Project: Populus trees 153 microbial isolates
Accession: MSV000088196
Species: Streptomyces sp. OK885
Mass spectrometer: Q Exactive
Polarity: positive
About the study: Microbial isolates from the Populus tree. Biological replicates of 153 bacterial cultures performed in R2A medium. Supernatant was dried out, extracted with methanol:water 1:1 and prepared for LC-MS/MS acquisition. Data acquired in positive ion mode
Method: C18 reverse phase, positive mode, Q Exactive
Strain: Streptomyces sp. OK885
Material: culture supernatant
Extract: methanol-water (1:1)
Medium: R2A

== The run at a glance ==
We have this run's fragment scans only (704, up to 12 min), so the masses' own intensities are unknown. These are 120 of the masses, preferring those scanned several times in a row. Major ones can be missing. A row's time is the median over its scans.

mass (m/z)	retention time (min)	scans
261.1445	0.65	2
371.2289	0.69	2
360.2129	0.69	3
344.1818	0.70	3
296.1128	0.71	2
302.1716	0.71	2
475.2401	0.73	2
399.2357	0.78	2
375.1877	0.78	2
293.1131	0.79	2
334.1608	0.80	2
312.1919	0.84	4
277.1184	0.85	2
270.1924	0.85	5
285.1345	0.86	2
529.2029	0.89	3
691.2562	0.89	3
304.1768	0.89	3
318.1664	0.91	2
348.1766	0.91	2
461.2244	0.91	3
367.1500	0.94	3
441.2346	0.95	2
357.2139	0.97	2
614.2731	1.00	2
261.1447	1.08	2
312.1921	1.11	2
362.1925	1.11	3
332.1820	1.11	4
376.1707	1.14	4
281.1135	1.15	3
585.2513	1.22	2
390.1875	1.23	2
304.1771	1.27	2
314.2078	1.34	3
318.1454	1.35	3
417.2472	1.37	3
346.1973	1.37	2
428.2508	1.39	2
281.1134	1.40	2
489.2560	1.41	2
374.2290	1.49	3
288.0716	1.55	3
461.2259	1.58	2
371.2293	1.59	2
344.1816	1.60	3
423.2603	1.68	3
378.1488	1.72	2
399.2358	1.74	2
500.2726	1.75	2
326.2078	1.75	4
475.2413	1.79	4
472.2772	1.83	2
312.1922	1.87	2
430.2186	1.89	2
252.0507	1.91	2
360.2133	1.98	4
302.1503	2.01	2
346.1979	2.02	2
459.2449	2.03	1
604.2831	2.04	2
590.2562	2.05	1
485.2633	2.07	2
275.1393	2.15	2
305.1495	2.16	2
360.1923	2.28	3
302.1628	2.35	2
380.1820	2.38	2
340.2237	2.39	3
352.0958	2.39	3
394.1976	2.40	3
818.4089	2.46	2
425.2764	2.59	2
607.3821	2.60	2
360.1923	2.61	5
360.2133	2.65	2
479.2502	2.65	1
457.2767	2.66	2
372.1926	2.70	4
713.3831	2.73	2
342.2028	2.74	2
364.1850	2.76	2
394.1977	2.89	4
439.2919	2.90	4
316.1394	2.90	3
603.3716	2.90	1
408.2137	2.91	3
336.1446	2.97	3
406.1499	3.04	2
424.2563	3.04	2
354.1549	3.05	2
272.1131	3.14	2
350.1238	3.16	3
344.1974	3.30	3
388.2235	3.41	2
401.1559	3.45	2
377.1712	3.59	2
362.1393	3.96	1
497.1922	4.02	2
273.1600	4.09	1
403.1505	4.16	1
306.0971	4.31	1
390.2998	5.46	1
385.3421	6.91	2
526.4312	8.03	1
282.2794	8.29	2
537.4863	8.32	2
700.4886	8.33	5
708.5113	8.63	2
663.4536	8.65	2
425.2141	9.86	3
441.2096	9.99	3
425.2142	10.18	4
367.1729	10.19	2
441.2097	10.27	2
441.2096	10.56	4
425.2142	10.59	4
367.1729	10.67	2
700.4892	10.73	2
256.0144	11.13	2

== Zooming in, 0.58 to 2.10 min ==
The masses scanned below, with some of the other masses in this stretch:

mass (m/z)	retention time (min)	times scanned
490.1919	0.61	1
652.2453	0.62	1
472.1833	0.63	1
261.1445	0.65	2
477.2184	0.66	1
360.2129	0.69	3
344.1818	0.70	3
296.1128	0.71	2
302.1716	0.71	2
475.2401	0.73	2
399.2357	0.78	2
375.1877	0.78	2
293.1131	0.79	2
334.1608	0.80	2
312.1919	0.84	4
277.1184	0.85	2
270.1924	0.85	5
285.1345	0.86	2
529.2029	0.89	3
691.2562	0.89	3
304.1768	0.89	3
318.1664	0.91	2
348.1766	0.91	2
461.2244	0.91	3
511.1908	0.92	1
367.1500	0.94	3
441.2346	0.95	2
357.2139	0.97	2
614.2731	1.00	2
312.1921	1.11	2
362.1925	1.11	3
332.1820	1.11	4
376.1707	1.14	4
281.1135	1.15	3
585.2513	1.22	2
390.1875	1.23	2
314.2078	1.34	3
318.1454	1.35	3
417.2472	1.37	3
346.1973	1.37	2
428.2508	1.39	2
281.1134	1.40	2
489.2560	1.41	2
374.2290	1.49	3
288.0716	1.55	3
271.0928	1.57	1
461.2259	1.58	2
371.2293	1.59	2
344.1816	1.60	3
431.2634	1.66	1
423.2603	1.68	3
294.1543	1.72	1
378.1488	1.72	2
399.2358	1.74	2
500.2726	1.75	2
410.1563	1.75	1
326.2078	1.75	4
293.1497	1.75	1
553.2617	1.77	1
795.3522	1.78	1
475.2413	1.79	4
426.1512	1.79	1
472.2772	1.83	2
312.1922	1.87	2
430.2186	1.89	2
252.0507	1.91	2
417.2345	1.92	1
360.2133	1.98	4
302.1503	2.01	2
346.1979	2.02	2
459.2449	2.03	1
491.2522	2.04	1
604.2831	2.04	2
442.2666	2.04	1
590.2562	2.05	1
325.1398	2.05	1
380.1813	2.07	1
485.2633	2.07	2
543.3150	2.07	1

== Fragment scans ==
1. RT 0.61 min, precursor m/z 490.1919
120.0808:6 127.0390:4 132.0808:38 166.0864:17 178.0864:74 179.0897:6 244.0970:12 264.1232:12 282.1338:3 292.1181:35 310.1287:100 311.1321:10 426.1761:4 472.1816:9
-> Ion C21H32NO12+, likely [M+H]+ of C21H31NO12; structure open. Confidence 0.97. Class: Carboxylic acids and derivatives.
Peak formulas, by exact mass:
132.0808 C9H10N+
166.0864 C9H12NO2+
178.0864 C10H12NO2+
244.0970 C14H14NO3+
264.1232 C14H18NO4+
292.1181 C15H18NO5+
310.1287 C15H20NO6+
472.1816 C21H30NO11+
Candidates for C21H31NO12 [M+H]+, with the chance of each:
O=C(O)C(Cc1ccccc1)NCC1(O)OCC(O)C(OC2OC(CO)C(O)C(O)C2O)C1O (0.24)
O=C(O)C(Cc1ccccc1)NCC1(O)OC(CO)C(OC2OC(CO)C(O)C(O)C2O)C1O (in silico) (0.06)
not listed (0.70)

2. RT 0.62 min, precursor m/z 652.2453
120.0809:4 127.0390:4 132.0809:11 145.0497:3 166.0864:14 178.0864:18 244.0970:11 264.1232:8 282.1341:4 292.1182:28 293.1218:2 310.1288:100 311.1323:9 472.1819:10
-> Ion C27H42NO17+, likely [M+H]+ of C27H41NO17; structure open. Confidence 1.00.
Peak formulas, by exact mass:
132.0809 C9H10N+
166.0864 C9H12NO2+
178.0864 C10H12NO2+
244.0970 C14H14NO3+
264.1232 C14H18NO4+
292.1182 C15H18NO5+
310.1288 C15H20NO6+
472.1819 C21H30NO11+

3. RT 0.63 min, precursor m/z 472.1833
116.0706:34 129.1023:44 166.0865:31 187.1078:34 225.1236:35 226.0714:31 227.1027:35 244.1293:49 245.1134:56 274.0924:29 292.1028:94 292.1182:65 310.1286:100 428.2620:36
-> Low-mass fragments fit 116.0706 C5H10NO2+. Formula: undetermined. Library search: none.

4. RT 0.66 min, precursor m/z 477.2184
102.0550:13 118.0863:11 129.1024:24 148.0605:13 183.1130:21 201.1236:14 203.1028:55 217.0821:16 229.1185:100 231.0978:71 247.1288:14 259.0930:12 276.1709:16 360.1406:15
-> Ion C19H33N4O10+, likely [M+H]+ of C19H32N4O10; structure open. Confidence 0.97.
Peak formulas, by exact mass:
102.0550 C4H8NO2+
118.0863 C5H12NO2+
148.0605 C5H10NO4+
183.1130 C9H15N2O2+
201.1236 C9H17N2O3+
203.1028 C8H15N2O4+
217.0821 C8H13N2O5+
229.1185 C10H17N2O4+
231.0978 C9H15N2O5+
247.1288 C10H19N2O5+
259.0930 C10H15N2O6+
276.1709 C15H22N3O2+
360.1406 C14H22N3O8+

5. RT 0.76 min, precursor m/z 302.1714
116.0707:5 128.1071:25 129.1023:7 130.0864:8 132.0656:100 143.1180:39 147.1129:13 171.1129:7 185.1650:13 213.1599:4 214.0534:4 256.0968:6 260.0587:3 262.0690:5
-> Ion C13H24N3O5+, likely [M+H]+ of C13H23N3O5; structure open. Confidence 0.98. Class: Carboxylic acids and derivatives.
Peak formulas, by exact mass:
116.0707 C5H10NO2+
128.1071 C7H14NO+
130.0864 C6H12NO2+
132.0656 C5H10NO3+
143.1180 C7H15N2O+
147.1129 C6H15N2O2+
171.1129 C8H15N2O2+
185.1650 C10H21N2O+
213.1599 C11H21N2O2+
Candidates for C13H23N3O5 [M+H]+, with the chance of each:
CC(C)CC(NC(=O)CN)C(=O)N1CC(O)CC1C(=O)O (0.10)
CCC(C)C(NC(=O)CN)C(=O)N1CC(O)CC1C(=O)O (in silico) (0.05)
not listed (0.85)

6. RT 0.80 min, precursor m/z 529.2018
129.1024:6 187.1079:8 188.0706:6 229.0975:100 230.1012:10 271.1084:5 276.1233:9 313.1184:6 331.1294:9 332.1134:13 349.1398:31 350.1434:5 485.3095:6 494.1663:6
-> Ion C23H33N2O12+, likely [M+H]+ of C23H32N2O12; structure open. Confidence 0.95.
Peak formulas, by exact mass:
187.1079 C8H15N2O3+
188.0706 C11H10NO2+
229.0975 C13H13N2O2+
271.1084 C15H15N2O3+
276.1233 C15H18NO4+
331.1294 C17H19N2O5+
332.1134 C17H18NO6+
349.1398 C17H21N2O6+
494.1663 C23H28NO11+

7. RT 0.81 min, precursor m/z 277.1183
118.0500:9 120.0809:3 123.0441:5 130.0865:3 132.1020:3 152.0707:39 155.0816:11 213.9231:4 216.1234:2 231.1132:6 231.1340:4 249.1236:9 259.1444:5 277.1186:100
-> Composition C14H17N2O4+; not identified further. Confidence 1.00. Class: Carboxylic acids and derivatives.
Peak formulas, by exact mass:
118.0500 C4H8NO3+
123.0441 C7H7O2+
130.0865 C6H12NO2+
152.0707 C8H10NO2+
155.0816 C7H11N2O2+
231.1132 C13H15N2O2+
249.1236 C13H17N2O3+
277.1186 precursor

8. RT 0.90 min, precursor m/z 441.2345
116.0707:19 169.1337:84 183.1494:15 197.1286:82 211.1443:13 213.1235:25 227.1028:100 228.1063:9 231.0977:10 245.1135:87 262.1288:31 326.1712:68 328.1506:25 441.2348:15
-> Ion C20H33N4O7+, likely [M+H]+ of C20H32N4O7; structure open. Confidence 0.98.
Peak formulas, by exact mass:
116.0707 C5H10NO2+
169.1337 C9H17N2O+
183.1494 C10H19N2O+
197.1286 C10H17N2O2+
211.1443 C11H19N2O2+
213.1235 C10H17N2O3+
227.1028 C10H15N2O4+
231.0977 C9H15N2O5+
245.1135 C10H17N2O5+
262.1288 C11H20NO6+
326.1712 C15H24N3O5+
328.1506 C14H22N3O6+
441.2348 precursor
Candidates for C20H32N4O7 [M+H]+, with the chance of each:
CC(C)C(NC(=O)C1CCCN1)C(=O)NC(CCC(=O)O)C(=O)N1CCCC1C(=O)O (in silico) (0.10)
not listed (0.90)

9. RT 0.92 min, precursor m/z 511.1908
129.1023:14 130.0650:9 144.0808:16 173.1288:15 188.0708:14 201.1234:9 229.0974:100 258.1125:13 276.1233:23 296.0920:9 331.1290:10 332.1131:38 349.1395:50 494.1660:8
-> Elutes with scan 6, and the two masses fit one molecule, C23H32N2O12, as [M+H]+ there and [M+H-H2O]+ here. So this ion is probably C23H31N2O11+.
Peak formulas, by exact mass:
130.0650 C9H8N+
144.0808 C10H10N+
173.1288 C8H17N2O2+
188.0708 C11H10NO2+
201.1234 C9H17N2O3+
229.0974 C13H13N2O2+
258.1125 C15H16NO3+
276.1233 C15H18NO4+
331.1290 C17H19N2O5+
332.1131 C17H18NO6+
349.1395 C17H21N2O6+
494.1660 C23H28NO11+

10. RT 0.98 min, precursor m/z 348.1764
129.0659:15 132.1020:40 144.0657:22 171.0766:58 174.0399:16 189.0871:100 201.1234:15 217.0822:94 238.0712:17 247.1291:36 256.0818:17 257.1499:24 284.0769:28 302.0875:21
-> Ion C14H26N3O7+, likely [M+H]+ of C14H25N3O7; structure open. Confidence 1.00.
Peak formulas, by exact mass:
129.0659 C5H9N2O2+
132.1020 C6H14NO2+
144.0657 C6H10NO3+
171.0766 C7H11N2O3+
174.0399 C6H8NO5+
189.0871 C7H13N2O4+
201.1234 C9H17N2O3+
217.0822 C8H13N2O5+
238.0712 C11H12NO5+
247.1291 C10H19N2O5+
256.0818 C11H14NO6+
257.1499 C12H21N2O4+

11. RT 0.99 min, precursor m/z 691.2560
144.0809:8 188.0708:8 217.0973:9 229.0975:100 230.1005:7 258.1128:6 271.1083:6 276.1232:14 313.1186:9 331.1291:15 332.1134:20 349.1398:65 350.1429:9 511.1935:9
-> Ion C29H43N2O17+, likely [M+H]+ of C29H42N2O17; structure open. Confidence 0.93.
Peak formulas, by exact mass:
144.0809 C10H10N+
188.0708 C11H10NO2+
217.0973 C12H13N2O2+
229.0975 C13H13N2O2+
258.1128 C15H16NO3+
271.1083 C15H15N2O3+
276.1232 C15H18NO4+
313.1186 C17H17N2O4+
331.1291 C17H19N2O5+
332.1134 C17H18NO6+
349.1398 C17H21N2O6+
511.1935 C23H31N2O11+

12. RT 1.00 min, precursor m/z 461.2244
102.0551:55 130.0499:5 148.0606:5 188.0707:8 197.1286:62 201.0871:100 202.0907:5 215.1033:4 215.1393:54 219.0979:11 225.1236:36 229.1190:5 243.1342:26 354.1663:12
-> Ion C19H33N4O9+, likely [M+H]+ of C19H32N4O9; structure open. Confidence 1.00. Class: Polypeptides.
Peak formulas, by exact mass:
102.0551 C4H8NO2+
130.0499 C5H8NO3+
148.0606 C5H10NO4+
188.0707 C11H10NO2+
197.1286 C10H17N2O2+
201.0871 C8H13N2O4+
215.1033 C9H15N2O4+
215.1393 C10H19N2O3+
219.0979 C8H15N2O5+
225.1236 C11H17N2O3+
229.1190 C10H17N2O4+
243.1342 C11H19N2O4+
354.1663 C16H24N3O6+

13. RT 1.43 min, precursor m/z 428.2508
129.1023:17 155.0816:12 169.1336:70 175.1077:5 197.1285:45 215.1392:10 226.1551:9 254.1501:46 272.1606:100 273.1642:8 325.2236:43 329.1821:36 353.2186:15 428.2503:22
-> Ion C19H34N5O6+, likely [M+H]+ of C19H33N5O6; structure open. Confidence 0.99. Class: Polypeptides.
Peak formulas, by exact mass:
155.0816 C7H11N2O2+
169.1336 C9H17N2O+
175.1077 C7H15N2O3+
197.1285 C10H17N2O2+
215.1392 C10H19N2O3+
226.1551 C11H20N3O2+
254.1501 C12H20N3O3+
272.1606 C12H22N3O4+
325.2236 C16H29N4O3+
329.1821 C14H25N4O5+
353.2186 C17H29N4O4+
428.2503 precursor
Candidates for C19H33N5O6 [M+H]+, with the chance of each:
CC(C)C(N)C(=O)NCC(=O)N1CCCC1C(=O)NC(C(=O)NCC(=O)O)C(C)C (in silico) (0.16)
CC(C)C(N)C(=O)N1CCCC1C(=O)NCC(=O)NC(C(=O)NCC(=O)O)C(C)C (0.05)
not listed (0.79)

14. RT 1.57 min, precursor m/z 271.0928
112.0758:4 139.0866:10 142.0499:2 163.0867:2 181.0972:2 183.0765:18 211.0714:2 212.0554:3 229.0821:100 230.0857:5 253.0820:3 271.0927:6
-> Ion C11H15N2O6+, likely [M+H]+ of C11H14N2O6; structure open. Confidence 0.89. Class: Carboxylic acids and derivatives.
Peak formulas, by exact mass:
112.0758 C6H10NO+
139.0866 C7H11N2O+
183.0765 C8H11N2O3+
229.0821 C9H13N2O5+
271.0927 precursor

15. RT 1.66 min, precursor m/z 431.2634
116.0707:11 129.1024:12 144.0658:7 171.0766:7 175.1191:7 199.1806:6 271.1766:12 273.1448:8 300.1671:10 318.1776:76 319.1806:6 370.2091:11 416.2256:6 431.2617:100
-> Low-mass fragments fit 171.0766 C7H11N2O3+, 144.0658 C6H10NO3+, 116.0707 C5H10NO2+. Formula: undetermined. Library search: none.

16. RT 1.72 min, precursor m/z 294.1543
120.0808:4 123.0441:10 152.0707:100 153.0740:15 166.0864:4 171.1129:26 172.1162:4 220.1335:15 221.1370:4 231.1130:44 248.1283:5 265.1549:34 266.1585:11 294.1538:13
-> Low-mass fragments fit 171.1129 C8H15N2O2+, 152.0707 C8H10NO2+. Formula: undetermined. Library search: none.

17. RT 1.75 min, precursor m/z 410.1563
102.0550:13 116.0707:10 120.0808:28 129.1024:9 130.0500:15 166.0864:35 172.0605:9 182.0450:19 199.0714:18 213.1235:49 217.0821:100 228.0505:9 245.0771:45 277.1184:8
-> Ion C18H24N3O8+, likely [M+H]+ of C18H23N3O8; structure open. Confidence 0.99.
Peak formulas, by exact mass:
102.0550 C4H8NO2+
116.0707 C5H10NO2+
130.0500 C5H8NO3+
166.0864 C9H12NO2+
172.0605 C7H10NO4+
182.0450 C8H8NO4+
199.0714 C8H11N2O4+
213.1235 C10H17N2O3+
217.0821 C8H13N2O5+
228.0505 C9H10NO6+
245.0771 C9H13N2O6+
277.1184 C14H17N2O4+
Candidates for C18H23N3O8 [M+H]+, with the chance of each:
Asp-Glu-Phe, NC(CC(=O)O)C(=O)NC(CCC(=O)O)C(=O)NC(Cc1ccccc1)C(=O)O (0.46)
not listed (0.54)

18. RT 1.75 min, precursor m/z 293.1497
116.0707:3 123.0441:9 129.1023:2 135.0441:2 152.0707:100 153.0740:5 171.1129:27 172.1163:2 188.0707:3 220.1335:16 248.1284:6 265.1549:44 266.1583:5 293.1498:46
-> Ion C15H21N2O4+, likely [M+H]+ of C15H20N2O4; structure open. Confidence 0.99.
Peak formulas, by exact mass:
123.0441 C7H7O2+
152.0707 C8H10NO2+
171.1129 C8H15N2O2+
220.1335 C13H18NO2+
248.1284 C14H18NO3+
265.1549 C14H21N2O3+
293.1498 precursor
Candidates for C15H20N2O4 [M+H]+, with the chance of each:
CC(C)CC1NC(=O)C(Cc2ccc(O)c(O)c2)NC1=O (in silico) (0.21)
not listed (0.79)

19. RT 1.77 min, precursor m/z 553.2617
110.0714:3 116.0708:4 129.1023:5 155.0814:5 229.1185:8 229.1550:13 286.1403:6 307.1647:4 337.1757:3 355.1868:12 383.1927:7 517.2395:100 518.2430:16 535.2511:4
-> Best ion formula, uncertain: C24H37N6O9+. This ion alone may not settle the call. Confidence 0.79.
Peak formulas, by exact mass:
116.0708 C5H10NO2+
155.0814 C7H11N2O2+
229.1185 C10H17N2O4+
229.1550 C11H21N2O3+
286.1403 C12H20N3O5+
383.1927 C17H27N4O6+
517.2395 C24H33N6O7+

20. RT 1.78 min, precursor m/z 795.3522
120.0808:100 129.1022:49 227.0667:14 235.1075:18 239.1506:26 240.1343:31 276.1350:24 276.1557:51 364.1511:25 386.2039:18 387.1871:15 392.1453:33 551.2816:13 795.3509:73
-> Ion C34H51N8O14+, likely [M+H]+ of C34H50N8O14; structure open. Confidence 0.97.
Peak formulas, by exact mass:
227.0667 C9H11N2O5+
235.1075 C12H15N2O3+
239.1506 C11H19N4O2+
240.1343 C11H18N3O3+
276.1350 C14H18N3O3+
276.1557 C11H22N3O5+
795.3509 precursor

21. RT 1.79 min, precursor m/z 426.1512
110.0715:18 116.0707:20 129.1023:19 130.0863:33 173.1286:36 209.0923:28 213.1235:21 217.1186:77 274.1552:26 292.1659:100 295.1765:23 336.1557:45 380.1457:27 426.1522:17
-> C18H24N3O9+ fits the precursor's mass; [M+H]+ of C18H23N3O9. Structure not assigned.
Peak formulas, by exact mass:
110.0715 C5H8N3+
116.0707 C5H10NO2+
130.0863 C6H12NO2+
173.1286 C8H17N2O2+
209.0923 C10H13N2O3+
213.1235 C10H17N2O3+
217.1186 C9H17N2O4+
274.1552 C15H20N3O2+
292.1659 C15H22N3O3+
336.1557 C16H22N3O5+
380.1457 C17H22N3O7+
426.1522 precursor

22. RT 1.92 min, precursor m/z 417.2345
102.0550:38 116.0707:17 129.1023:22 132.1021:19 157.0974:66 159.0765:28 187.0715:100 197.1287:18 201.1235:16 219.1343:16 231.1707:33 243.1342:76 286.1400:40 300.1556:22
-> Ion C18H33N4O7+, likely [M+H]+ of C18H32N4O7; structure open. Confidence 1.00.
Peak formulas, by exact mass:
102.0550 C4H8NO2+
116.0707 C5H10NO2+
132.1021 C6H14NO2+
157.0974 C7H13N2O2+
159.0765 C6H11N2O3+
187.0715 C7H11N2O4+
197.1287 C10H17N2O2+
201.1235 C9H17N2O3+
219.1343 C9H19N2O4+
231.1707 C11H23N2O3+
243.1342 C11H19N2O4+
286.1400 C12H20N3O5+
300.1556 C13H22N3O5+

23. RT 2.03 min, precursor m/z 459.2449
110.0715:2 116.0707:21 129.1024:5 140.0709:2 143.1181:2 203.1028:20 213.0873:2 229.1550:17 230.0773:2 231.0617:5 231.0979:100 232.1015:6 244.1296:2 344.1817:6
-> Ion C20H35N4O8+, likely [M+H]+ of C20H34N4O8; structure open. Confidence 0.93.
Peak formulas, by exact mass:
116.0707 C5H10NO2+
203.1028 C8H15N2O4+
229.1550 C11H21N2O3+
231.0617 C8H11N2O6+
231.0979 C9H15N2O5+
344.1817 C15H26N3O6+
Candidates for C20H34N4O8 [M+H]+, with the chance of each:
CCC(C)C(NC(=O)C(CCC(=O)O)NC(=O)C(N)C(C)O)C(=O)N1CCCC1C(=O)O (in silico) (0.06)
CC(C)CC(NC(=O)C(CCC(=O)O)NC(=O)C(N)C(C)O)C(=O)N1CCCC1C(=O)O (in silico) (0.06)
not listed (0.88)

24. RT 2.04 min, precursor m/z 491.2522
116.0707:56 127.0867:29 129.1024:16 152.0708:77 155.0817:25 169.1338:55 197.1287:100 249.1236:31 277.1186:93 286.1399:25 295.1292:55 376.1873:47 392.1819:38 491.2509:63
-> Low-mass fragments fit 169.1338 C9H17N2O+, 155.0817 C7H11N2O2+, 152.0708 C8H10NO2+, 127.0867 C6H11N2O+, 116.0707 C5H10NO2+. Formula: undetermined. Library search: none.

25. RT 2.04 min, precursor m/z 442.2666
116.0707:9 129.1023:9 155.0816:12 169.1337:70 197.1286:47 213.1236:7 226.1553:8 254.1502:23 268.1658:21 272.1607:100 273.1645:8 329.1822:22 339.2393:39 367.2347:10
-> Tentatively CCC(C)C(N)C(=O)N1CCCC1C(=O)NCC(=O)NC(C(=O)NCC(=O)O)C(C)C or a related isomer (C20H35N5O6, [M+H]+). Confidence 0.51. Class: Polypeptides.
Peak formulas, by exact mass:
116.0707 C5H10NO2+
155.0816 C7H11N2O2+
169.1337 C9H17N2O+
197.1286 C10H17N2O2+
213.1236 C10H17N2O3+
226.1553 C11H20N3O2+
254.1502 C12H20N3O3+
268.1658 C13H22N3O3+
272.1607 C12H22N3O4+
329.1822 C14H25N4O5+
339.2393 C17H31N4O3+
367.2347 C18H31N4O4+

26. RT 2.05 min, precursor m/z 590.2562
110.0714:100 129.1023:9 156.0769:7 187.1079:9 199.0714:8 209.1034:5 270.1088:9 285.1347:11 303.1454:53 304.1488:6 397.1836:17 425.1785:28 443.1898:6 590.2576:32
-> Ion C26H36N7O9+, likely [M+H]+ of C26H35N7O9; structure open. Confidence 0.99. Class: Polypeptides.
Peak formulas, by exact mass:
110.0714 C5H8N3+
156.0769 C6H10N3O2+
187.1079 C8H15N2O3+
199.0714 C8H11N2O4+
209.1034 C9H13N4O2+
270.1088 C11H16N3O5+
285.1347 C15H17N4O2+
303.1454 C15H19N4O3+
397.1836 C16H25N6O6+
425.1785 C17H25N6O7+
443.1898 C17H27N6O8+
590.2576 precursor
Candidates for C26H35N7O9 [M+H]+, with the chance of each:
CC(NC(=O)C(CO)NC(=O)C(N)CCC(=O)O)C(=O)NC(Cc1cnc[nH]1)C(=O)NC(Cc1ccccc1)C(=O)O (in silico) (0.21)
not listed (0.79)

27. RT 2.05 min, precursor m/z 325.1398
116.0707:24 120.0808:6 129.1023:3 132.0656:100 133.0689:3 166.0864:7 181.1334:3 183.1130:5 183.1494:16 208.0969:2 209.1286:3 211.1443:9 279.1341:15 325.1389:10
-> Ion C15H21N2O6+, likely [M+H]+ of C15H20N2O6; structure open. Confidence 0.99. Class: Carboxylic acids and derivatives.
Peak formulas, by exact mass:
116.0707 C5H10NO2+
132.0656 C5H10NO3+
166.0864 C9H12NO2+
183.1130 C9H15N2O2+
211.1443 C11H19N2O2+
279.1341 C14H19N2O4+
325.1389 precursor

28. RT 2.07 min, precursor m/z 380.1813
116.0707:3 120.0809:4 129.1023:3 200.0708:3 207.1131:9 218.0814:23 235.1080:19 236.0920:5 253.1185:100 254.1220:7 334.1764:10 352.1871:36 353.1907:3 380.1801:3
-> Ion C18H26N3O6+, likely [M+H]+ of C18H25N3O6; structure open. Confidence 0.99.
Peak formulas, by exact mass:
207.1131 C11H15N2O2+
218.0814 C12H12NO3+
235.1080 C12H15N2O3+
236.0920 C12H14NO4+
253.1185 C12H17N2O4+
334.1764 C17H24N3O4+
352.1871 C17H26N3O5+
380.1801 precursor

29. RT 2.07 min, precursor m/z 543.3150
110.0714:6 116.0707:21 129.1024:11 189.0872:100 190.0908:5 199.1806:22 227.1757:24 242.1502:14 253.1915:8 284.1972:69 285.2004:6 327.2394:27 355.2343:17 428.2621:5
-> Low-mass fragments fit 116.0707 C5H10NO2+, 110.0714 C5H8N3+. Formula: undetermined. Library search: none.

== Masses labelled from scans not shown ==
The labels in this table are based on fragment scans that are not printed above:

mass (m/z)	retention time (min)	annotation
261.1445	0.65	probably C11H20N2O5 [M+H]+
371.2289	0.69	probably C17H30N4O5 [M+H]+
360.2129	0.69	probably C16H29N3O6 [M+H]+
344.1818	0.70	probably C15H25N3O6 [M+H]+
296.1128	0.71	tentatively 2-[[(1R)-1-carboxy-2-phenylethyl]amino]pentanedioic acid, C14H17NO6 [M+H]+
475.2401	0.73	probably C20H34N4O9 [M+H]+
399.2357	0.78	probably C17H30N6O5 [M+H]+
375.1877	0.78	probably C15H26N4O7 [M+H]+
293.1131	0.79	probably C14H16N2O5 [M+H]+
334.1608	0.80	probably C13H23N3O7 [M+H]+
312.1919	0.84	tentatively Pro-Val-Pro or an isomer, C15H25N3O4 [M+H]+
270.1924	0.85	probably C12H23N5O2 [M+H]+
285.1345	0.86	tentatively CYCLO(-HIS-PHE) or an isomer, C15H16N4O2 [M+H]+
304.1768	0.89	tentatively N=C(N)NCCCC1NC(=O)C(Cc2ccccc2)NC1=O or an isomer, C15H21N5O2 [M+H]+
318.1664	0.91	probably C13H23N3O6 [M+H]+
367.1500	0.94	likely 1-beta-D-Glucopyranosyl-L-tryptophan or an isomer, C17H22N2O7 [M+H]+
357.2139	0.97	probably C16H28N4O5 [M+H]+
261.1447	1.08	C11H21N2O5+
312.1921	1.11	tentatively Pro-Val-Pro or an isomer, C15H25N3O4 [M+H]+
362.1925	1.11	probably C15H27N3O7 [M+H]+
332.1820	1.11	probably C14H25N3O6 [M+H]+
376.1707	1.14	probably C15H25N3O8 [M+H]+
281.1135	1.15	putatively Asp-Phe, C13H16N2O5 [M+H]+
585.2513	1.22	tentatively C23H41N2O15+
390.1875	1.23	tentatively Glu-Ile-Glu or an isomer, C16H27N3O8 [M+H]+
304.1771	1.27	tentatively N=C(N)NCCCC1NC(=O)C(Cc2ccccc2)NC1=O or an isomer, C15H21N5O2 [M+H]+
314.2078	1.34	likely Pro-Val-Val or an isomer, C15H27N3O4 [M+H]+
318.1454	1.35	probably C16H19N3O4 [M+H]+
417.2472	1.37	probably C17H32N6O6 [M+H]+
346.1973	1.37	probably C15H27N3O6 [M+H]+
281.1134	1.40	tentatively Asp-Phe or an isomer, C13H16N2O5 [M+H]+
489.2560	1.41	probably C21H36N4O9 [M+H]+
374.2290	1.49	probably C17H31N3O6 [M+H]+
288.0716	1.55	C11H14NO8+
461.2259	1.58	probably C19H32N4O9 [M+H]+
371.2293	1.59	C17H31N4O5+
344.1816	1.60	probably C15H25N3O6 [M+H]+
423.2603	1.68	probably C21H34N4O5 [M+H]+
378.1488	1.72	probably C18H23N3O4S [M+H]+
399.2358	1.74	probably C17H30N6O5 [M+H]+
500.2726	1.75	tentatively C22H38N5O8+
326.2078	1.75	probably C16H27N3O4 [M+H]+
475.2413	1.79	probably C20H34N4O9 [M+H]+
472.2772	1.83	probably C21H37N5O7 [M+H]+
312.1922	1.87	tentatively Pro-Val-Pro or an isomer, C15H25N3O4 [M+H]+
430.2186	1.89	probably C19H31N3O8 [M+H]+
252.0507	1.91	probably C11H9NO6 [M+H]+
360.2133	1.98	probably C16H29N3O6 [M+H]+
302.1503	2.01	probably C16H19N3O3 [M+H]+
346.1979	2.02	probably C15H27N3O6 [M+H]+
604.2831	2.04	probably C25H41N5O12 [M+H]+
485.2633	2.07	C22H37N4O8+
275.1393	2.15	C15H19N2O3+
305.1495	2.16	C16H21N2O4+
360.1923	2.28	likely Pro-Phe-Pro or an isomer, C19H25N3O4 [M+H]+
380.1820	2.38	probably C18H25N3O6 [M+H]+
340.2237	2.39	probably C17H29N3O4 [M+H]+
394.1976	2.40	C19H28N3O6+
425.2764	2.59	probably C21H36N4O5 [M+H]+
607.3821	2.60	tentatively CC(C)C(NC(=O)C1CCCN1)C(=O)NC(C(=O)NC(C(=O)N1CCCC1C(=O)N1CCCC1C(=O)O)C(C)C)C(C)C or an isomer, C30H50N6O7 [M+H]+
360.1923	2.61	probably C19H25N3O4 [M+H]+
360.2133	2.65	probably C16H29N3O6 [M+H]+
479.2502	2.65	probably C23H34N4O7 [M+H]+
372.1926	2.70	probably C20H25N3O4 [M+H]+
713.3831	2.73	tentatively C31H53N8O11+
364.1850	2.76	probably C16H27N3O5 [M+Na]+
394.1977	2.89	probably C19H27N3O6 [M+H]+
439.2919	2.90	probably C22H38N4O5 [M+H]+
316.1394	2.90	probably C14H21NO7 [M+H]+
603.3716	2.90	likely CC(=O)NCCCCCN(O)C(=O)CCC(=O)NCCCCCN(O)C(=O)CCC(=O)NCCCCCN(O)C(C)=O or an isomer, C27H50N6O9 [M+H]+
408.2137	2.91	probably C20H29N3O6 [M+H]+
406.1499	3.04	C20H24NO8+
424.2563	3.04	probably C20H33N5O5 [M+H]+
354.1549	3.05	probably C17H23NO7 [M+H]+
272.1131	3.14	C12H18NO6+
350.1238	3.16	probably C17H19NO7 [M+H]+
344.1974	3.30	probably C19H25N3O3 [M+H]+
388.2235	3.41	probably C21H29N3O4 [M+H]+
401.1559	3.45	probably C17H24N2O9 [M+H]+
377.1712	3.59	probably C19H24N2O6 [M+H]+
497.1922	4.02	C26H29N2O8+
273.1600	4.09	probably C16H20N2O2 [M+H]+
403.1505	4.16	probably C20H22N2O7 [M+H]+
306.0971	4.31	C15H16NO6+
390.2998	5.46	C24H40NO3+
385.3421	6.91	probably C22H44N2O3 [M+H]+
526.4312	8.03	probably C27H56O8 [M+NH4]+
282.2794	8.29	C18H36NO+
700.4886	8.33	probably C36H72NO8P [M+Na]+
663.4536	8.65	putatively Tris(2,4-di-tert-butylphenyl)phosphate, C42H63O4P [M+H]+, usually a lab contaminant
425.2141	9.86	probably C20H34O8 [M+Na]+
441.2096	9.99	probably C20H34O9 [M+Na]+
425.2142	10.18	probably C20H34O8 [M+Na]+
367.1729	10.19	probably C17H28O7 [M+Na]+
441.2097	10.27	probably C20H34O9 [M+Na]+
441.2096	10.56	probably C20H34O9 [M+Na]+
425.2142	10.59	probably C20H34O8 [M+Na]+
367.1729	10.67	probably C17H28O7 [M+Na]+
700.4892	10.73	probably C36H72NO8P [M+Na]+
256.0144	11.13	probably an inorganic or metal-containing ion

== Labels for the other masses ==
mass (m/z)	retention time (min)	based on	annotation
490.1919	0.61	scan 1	probably C21H31NO12 [M+H]+
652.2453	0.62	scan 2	probably C27H41NO17 [M+H]+
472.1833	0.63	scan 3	no label
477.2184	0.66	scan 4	probably C19H32N4O10 [M+H]+
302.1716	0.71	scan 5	probably C13H23N3O5 [M+H]+
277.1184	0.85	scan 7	C14H17N2O4+
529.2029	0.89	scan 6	probably C23H32N2O12 [M+H]+
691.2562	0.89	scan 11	probably C29H42N2O17 [M+H]+
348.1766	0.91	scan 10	probably C14H25N3O7 [M+H]+
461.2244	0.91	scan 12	probably C19H32N4O9 [M+H]+
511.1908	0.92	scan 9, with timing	probably [M+H-H2O]+ of the molecule that gives 529.2029 (C23H32N2O12)
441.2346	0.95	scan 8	probably C20H32N4O7 [M+H]+
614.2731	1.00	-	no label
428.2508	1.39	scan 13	probably C19H33N5O6 [M+H]+
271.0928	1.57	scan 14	probably C11H14N2O6 [M+H]+
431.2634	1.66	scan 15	no label
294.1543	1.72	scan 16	no label
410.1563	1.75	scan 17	probably C18H23N3O8 [M+H]+
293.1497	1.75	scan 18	probably C15H20N2O4 [M+H]+
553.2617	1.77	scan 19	tentatively C24H37N6O9+
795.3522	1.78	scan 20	probably C34H50N8O14 [M+H]+
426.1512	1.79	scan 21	probably C18H23N3O9 [M+H]+
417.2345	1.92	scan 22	probably C18H32N4O7 [M+H]+
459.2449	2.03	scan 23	probably C20H34N4O8 [M+H]+
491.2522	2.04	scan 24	no label
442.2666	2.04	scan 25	tentatively CCC(C)C(N)C(=O)N1CCCC1C(=O)NCC(=O)NC(C(=O)NCC(=O)O)C(C)C or an isomer, C20H35N5O6 [M+H]+
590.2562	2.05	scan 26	probably C26H35N7O9 [M+H]+
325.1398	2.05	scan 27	probably C15H20N2O6 [M+H]+
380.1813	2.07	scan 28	probably C18H25N3O6 [M+H]+
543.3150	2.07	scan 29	no label
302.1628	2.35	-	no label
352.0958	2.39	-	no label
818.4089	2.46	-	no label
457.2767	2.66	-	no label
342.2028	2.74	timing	probably [M+H]+ of the molecule that gives 364.1850 (C16H27N3O5)
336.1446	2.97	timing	probably [M+H-H2O]+ of the molecule that gives 354.1549 (C17H23NO7)
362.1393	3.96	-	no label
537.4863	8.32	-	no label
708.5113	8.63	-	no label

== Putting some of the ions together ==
- At 0.89 min, 2 masses probably come from one molecule, C23H32N2O12: 529.2029 [M+H]+ and 511.1908 [M+H-H2O]+.
- At 2.76 min, 2 masses probably come from one molecule, C16H27N3O5: 364.1850 [M+Na]+ and 342.2028 [M+H]+.
- At 3.05 min, 2 masses probably come from one molecule, C17H23NO7: 354.1549 [M+H]+ and 336.1446 [M+H-H2O]+.